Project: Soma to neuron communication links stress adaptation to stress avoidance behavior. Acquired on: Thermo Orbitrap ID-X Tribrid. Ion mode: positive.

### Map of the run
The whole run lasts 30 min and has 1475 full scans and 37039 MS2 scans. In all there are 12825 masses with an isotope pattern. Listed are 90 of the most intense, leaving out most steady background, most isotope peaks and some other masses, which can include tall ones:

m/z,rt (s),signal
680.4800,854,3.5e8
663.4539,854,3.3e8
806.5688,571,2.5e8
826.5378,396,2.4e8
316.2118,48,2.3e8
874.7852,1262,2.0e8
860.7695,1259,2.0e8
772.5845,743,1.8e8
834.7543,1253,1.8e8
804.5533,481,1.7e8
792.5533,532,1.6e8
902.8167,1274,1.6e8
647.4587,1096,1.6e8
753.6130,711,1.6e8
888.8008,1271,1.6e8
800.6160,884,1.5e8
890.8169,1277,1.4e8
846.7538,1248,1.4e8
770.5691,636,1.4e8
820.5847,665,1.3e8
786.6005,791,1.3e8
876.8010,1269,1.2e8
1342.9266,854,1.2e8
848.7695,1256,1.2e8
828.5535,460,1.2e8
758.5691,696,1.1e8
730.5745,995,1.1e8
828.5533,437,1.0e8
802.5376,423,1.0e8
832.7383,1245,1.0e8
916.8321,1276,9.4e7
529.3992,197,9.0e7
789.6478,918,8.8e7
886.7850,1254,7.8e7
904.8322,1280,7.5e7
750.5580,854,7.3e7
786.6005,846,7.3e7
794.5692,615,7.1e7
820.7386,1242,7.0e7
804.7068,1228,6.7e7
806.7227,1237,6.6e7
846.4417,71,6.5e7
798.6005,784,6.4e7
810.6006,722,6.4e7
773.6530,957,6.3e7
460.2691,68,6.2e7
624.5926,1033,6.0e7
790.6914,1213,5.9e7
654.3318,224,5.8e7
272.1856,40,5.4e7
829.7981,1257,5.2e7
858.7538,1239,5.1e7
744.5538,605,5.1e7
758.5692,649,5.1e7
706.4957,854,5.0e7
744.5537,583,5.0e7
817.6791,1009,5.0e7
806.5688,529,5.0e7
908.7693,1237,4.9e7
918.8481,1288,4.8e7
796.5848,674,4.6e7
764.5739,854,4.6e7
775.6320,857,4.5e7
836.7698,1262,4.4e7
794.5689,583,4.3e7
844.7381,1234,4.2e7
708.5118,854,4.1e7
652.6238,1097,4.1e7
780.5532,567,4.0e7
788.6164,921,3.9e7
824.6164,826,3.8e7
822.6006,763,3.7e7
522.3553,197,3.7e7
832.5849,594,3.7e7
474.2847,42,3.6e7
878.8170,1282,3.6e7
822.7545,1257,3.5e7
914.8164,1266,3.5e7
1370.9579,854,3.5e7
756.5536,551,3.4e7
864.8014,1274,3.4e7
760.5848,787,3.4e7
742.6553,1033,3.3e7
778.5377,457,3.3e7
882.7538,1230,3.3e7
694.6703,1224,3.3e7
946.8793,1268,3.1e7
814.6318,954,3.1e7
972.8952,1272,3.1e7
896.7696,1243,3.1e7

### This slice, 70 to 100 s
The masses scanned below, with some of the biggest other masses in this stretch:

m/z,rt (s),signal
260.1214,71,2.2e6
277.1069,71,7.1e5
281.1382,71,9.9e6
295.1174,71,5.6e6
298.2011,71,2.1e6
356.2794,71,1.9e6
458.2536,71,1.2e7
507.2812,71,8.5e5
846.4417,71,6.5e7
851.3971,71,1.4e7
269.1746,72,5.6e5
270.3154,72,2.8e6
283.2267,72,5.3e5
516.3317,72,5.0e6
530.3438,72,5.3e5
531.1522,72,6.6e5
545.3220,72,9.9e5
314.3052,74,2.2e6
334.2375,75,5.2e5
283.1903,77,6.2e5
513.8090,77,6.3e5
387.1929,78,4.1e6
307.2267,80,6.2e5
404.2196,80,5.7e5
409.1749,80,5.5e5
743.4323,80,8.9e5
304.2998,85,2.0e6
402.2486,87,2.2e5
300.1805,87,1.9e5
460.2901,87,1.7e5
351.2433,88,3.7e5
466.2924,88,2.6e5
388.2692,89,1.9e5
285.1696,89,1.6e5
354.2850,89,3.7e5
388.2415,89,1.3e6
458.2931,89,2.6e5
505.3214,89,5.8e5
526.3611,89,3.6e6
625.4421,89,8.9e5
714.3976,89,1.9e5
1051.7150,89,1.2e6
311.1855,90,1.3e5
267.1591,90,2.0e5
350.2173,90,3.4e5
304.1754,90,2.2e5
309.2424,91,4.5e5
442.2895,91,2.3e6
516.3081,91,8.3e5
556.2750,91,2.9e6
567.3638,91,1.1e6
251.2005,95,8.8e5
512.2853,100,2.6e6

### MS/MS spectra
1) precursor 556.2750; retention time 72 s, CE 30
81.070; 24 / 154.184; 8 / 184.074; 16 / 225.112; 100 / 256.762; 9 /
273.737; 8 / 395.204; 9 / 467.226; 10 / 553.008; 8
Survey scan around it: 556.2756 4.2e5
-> Ion C27H42NO11+, likely [M+NH4]+ of C27H38O11; structure open. Likely class: Carboxylic acids and derivatives.
Assigned peaks:
  467.226 = C24H35O9+ (loss of C3H7NO2)
  225.112 = C12H17O4+
  81.070 = C6H9+
Structure candidates for C27H38O11 [M+NH4]+, most likely first:
  C=CC(=O)OCC(CC)(COCCC(=O)OCC(CC)(COC(=O)C=C)COC(=O)C=C)COC(=O)C=C: 46%
  C=CC(=O)OCCC(=O)OCC(CC)(COCC(CC)(COC(=O)C=C)COC(=O)C=C)COC(=O)C=C (in silico): 4%
  other: 50%

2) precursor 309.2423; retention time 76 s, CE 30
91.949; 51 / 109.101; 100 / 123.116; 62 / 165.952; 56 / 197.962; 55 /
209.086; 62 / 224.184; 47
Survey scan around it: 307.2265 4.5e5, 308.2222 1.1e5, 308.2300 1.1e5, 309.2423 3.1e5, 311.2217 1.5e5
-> Ion formula C19H33O3+; adduct and structure open. This scan alone may not settle the call.

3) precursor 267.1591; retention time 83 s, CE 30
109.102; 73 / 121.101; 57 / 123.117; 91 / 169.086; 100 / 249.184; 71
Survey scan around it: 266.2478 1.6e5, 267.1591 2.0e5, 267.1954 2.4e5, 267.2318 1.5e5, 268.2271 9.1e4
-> Ion C15H23O4+, likely [M+H]+ of C15H22O4; structure open. The spectrum may be mixed.
Assigned peaks:
  169.086 = C9H13O3+ (loss of C6H10O)
  123.117 = C9H15+ (loss of C6H8O4)
  121.101 = C9H13+ (loss of C6H10O4)
  109.102 = C8H13+ (loss of C7H10O4)

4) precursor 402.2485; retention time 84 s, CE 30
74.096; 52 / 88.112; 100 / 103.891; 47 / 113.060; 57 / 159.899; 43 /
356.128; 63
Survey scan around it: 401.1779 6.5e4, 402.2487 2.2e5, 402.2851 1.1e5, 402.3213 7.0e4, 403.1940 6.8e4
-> Ion formula probably C20H36NO7+. Another ion of the same compound would help confirm this. The spectrum may be mixed.
Assigned peaks:
  113.060 = C6H9O2+
  88.112 = C5H14N+
  74.096 = C4H12N+

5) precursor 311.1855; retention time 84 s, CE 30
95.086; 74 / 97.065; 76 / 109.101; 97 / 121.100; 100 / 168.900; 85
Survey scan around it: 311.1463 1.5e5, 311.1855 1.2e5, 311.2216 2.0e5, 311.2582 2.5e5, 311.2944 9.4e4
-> Ion formula probably C17H27O5+. The spectrum may be mixed.
Assigned peaks:
  121.100 = C9H13+ (loss of C8H14O5)
  109.101 = C8H13+
  97.065 = C6H9O+
  95.086 = C7H11+
Structure candidates, most likely first:
  COC(=O)C1CCC2C(C)(CCC3(OCCO3)C2(C)C)C1=O as [M+H]+: 9%
  CCC(C)(O)CC(C)C=CC1OC2C(C)OC(=O)C2C(O)C1O as [M+H-H2O]+: 4%
  other: 87%

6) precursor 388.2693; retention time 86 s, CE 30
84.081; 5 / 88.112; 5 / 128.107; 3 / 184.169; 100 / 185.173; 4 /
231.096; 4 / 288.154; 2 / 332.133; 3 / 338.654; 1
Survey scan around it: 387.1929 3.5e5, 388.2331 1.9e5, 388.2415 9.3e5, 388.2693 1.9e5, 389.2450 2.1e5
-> Ion formula probably C20H38NO6+. This scan alone may not settle the call. The spectrum may be mixed.
Assigned peaks:
  184.169 = C11H22NO+
  88.112 = C5H14N+
  84.081 = C5H10N+

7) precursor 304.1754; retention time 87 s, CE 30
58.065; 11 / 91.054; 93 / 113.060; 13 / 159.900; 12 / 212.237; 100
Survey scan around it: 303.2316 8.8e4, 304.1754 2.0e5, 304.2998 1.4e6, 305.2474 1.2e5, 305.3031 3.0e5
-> Ion formula probably C14H26NO6+. The spectrum may be mixed.
Assigned peaks:
  113.060 = C6H9O2+ (loss of C8H17NO4)
  91.054 = C7H7+
Structure candidates for C14H22O6 [M+NH4]+, most likely first:
  C=C(C)C(=O)OCCOCCOCCOC(=O)C(=C)C: 39%
  other: 61%

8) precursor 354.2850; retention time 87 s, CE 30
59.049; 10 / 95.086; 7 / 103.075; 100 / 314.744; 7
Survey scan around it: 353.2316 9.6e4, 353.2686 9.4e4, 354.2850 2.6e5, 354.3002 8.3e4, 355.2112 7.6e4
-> Ion formula probably C17H40NO6+. The spectrum may be mixed.
Assigned peaks:
  103.075 = C5H11O2+
  95.086 = C7H11+
  59.049 = C3H7O+

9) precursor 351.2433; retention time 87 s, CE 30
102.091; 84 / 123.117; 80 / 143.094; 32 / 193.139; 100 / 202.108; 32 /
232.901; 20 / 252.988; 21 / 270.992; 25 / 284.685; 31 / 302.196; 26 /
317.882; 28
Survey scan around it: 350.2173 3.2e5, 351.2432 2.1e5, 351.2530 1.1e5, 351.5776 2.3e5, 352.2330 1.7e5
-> Fragments with one fitting formula: 123.117 C9H15+, 102.091 C5H12NO+. Formula: undetermined. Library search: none. The spectrum may be mixed.

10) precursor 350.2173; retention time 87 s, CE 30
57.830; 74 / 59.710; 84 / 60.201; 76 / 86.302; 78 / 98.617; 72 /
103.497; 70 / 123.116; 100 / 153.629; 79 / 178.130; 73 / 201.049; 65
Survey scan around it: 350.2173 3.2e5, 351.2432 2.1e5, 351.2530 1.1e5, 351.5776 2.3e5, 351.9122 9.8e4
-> Ion formula probably C16H32NO7+. This scan alone may not settle the call. Much of the strong signal is not assigned to this ion.

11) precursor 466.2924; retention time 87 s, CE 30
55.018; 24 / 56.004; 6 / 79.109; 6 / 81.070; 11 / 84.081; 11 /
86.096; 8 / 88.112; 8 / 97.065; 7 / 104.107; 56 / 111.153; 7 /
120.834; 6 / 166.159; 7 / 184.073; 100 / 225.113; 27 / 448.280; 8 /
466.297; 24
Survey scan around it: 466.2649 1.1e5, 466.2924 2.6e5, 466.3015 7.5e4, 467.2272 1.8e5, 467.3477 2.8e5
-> lysophosphatidylcholine; LPC 14:1; C22H44NO7P; [M+H]+. Double-bond position and branching are not determined.
Assigned peaks:
  466.297 = C22H45NO7P+ precursor
  225.113 = C12H17O4+
  184.073 = C5H15NO4P+
  166.159 = C11H20N+
  104.107 = C5H14NO+
  97.065 = C6H9O+
  88.112 = C5H14N+
  86.096 = C5H12N+
  84.081 = C5H10N+
  81.070 = C6H9+
  55.018 = C3H3O+

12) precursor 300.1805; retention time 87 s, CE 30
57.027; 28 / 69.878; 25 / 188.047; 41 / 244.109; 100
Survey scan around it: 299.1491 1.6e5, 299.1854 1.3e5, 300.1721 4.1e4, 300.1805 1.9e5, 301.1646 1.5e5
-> Ion formula probably C15H26NO5+. This scan alone may not settle the call. Much of the strong signal is not assigned to this ion. The spectrum may be mixed.

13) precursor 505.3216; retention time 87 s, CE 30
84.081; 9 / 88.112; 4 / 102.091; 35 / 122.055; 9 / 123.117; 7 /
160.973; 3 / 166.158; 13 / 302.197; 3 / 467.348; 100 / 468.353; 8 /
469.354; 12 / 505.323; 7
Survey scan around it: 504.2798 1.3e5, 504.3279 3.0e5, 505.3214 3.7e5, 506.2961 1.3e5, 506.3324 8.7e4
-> Fragments with one fitting formula: 166.158 C11H20N+, 102.091 C5H12NO+, 84.081 C5H10N+. Formula: undetermined. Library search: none.

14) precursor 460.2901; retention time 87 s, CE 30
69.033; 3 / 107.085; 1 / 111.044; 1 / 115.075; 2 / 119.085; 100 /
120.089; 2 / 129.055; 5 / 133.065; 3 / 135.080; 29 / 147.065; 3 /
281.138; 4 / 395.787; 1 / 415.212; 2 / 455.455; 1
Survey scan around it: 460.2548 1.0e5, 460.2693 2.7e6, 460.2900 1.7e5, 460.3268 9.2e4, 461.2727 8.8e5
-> Formula candidates: C23H42NO8+, score 0.85. If right, neutral C23H38O8, [M+NH4]+. If C23H42NO8+: assigned product ions: 135.080 C9H11O+, 129.055 C6H9O3+, 119.085 C9H11+. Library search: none. The spectrum may be mixed.

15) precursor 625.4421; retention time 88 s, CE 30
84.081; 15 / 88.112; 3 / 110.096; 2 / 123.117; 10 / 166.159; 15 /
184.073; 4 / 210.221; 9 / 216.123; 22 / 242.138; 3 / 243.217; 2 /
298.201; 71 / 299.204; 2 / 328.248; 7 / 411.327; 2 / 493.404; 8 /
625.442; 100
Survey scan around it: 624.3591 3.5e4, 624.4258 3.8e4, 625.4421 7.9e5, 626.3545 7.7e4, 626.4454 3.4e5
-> Formula candidates: C34H61N2O8+, score 0.68. If C34H61N2O8+: assigned product ions: 328.248 C18H34NO4+, 298.201 C16H28NO4+, 242.138 C12H20NO4+, 216.123 C10H18NO4+, 210.221 C14H28N+, 166.159 C11H20N+, 123.117 C9H15+, 88.112 C5H14N+, 84.081 C5H10N+. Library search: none.

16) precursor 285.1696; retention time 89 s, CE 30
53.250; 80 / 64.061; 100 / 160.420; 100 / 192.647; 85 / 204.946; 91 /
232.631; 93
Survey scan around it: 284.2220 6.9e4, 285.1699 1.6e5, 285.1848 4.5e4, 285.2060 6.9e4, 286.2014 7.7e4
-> Ion formula probably C15H25O5+. This scan alone may not settle the call. Much of the strong signal is not assigned to this ion. The spectrum may be mixed.

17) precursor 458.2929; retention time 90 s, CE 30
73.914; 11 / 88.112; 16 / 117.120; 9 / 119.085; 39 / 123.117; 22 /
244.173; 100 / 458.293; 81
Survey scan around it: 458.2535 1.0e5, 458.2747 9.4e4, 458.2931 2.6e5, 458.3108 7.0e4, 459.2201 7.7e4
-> Formula candidates: C24H44NO5S+, score 0.61. If C24H44NO5S+: assigned product ions: 244.173 C13H26NOS+, 123.117 C9H15+, 119.085 C9H11+, 88.112 C5H14N+. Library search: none. The spectrum may be mixed.

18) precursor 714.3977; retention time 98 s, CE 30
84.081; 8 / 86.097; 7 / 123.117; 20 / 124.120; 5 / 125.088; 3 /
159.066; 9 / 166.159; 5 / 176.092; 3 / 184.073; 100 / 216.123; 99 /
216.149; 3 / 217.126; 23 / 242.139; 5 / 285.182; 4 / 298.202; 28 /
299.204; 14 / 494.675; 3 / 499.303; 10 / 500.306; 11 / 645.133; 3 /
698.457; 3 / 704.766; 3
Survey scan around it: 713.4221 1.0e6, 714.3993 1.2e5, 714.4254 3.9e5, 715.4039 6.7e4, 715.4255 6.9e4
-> Fragments with one fitting formula: 123.117 C9H15+, 86.097 C5H12N+, 84.081 C5H10N+. Formula: undetermined. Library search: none. The spectrum may be mixed.

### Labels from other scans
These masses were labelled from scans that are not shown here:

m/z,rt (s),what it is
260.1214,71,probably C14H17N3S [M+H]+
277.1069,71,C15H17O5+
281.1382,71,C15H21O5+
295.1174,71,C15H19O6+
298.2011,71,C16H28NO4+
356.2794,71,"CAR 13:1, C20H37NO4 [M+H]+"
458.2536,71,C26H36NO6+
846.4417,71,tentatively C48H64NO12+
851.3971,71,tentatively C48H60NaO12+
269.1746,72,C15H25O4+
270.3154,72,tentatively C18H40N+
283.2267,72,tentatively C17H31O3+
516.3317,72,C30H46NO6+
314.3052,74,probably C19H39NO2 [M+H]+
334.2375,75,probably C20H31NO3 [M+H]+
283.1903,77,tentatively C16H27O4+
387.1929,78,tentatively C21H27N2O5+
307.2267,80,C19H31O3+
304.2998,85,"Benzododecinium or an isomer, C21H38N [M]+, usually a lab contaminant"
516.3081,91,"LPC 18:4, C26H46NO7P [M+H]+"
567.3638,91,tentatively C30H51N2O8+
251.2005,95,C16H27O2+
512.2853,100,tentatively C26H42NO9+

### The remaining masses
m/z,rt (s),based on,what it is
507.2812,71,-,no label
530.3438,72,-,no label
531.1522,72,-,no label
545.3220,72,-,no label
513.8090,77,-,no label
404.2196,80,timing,probably [M+NH4]+ of the molecule that gives 387.1929 (tentatively C21H26N2O5)
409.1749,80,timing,probably [M+Na]+ of the molecule that gives 387.1929 (tentatively C21H26N2O5)
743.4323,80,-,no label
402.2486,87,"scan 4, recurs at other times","tentatively C20H36NO7+ (the spectrum may be mixed) (perhaps background, or a peak's tail)"
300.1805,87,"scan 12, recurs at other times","tentatively C15H26NO5+ (the spectrum may be mixed) (perhaps background, or a peak's tail)"
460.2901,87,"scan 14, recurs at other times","no label (perhaps background, or a peak's tail)"
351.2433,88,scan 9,no label
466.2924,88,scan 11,"LPC 14:1, C22H44NO7P [M+H]+"
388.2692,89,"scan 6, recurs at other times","tentatively C20H38NO6+ (the spectrum may be mixed) (perhaps background, or a peak's tail)"
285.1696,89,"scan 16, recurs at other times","tentatively C15H25O5+ (the spectrum may be mixed) (perhaps background, or a peak's tail)"
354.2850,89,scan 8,tentatively C17H40NO6+ (the spectrum may be mixed)
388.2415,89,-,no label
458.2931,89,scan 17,no label
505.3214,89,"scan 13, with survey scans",probably an isotope peak of 503.3246
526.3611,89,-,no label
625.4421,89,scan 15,no label
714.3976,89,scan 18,no label
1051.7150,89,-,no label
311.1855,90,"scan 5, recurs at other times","tentatively C17H27O5+ (the spectrum may be mixed) (perhaps background, or a peak's tail)"
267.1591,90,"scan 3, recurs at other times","probably C15H22O4 [M+H]+ (the spectrum may be mixed) (perhaps background, or a peak's tail)"
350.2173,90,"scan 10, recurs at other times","tentatively C16H32NO7+ (the spectrum may be mixed) (perhaps background, or a peak's tail)"
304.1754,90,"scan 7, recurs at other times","tentatively C14H26NO6+ (the spectrum may be mixed) (perhaps background, or a peak's tail)"
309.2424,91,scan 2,probably C19H33O3+
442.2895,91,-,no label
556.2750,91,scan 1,probably C27H38O11 [M+NH4]+

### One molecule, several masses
- At 78 s, 3 masses probably come from one molecule, C21H26N2O5: 387.1929 [M+H]+, 409.1749 [M+Na]+ and 404.2196 [M+NH4]+.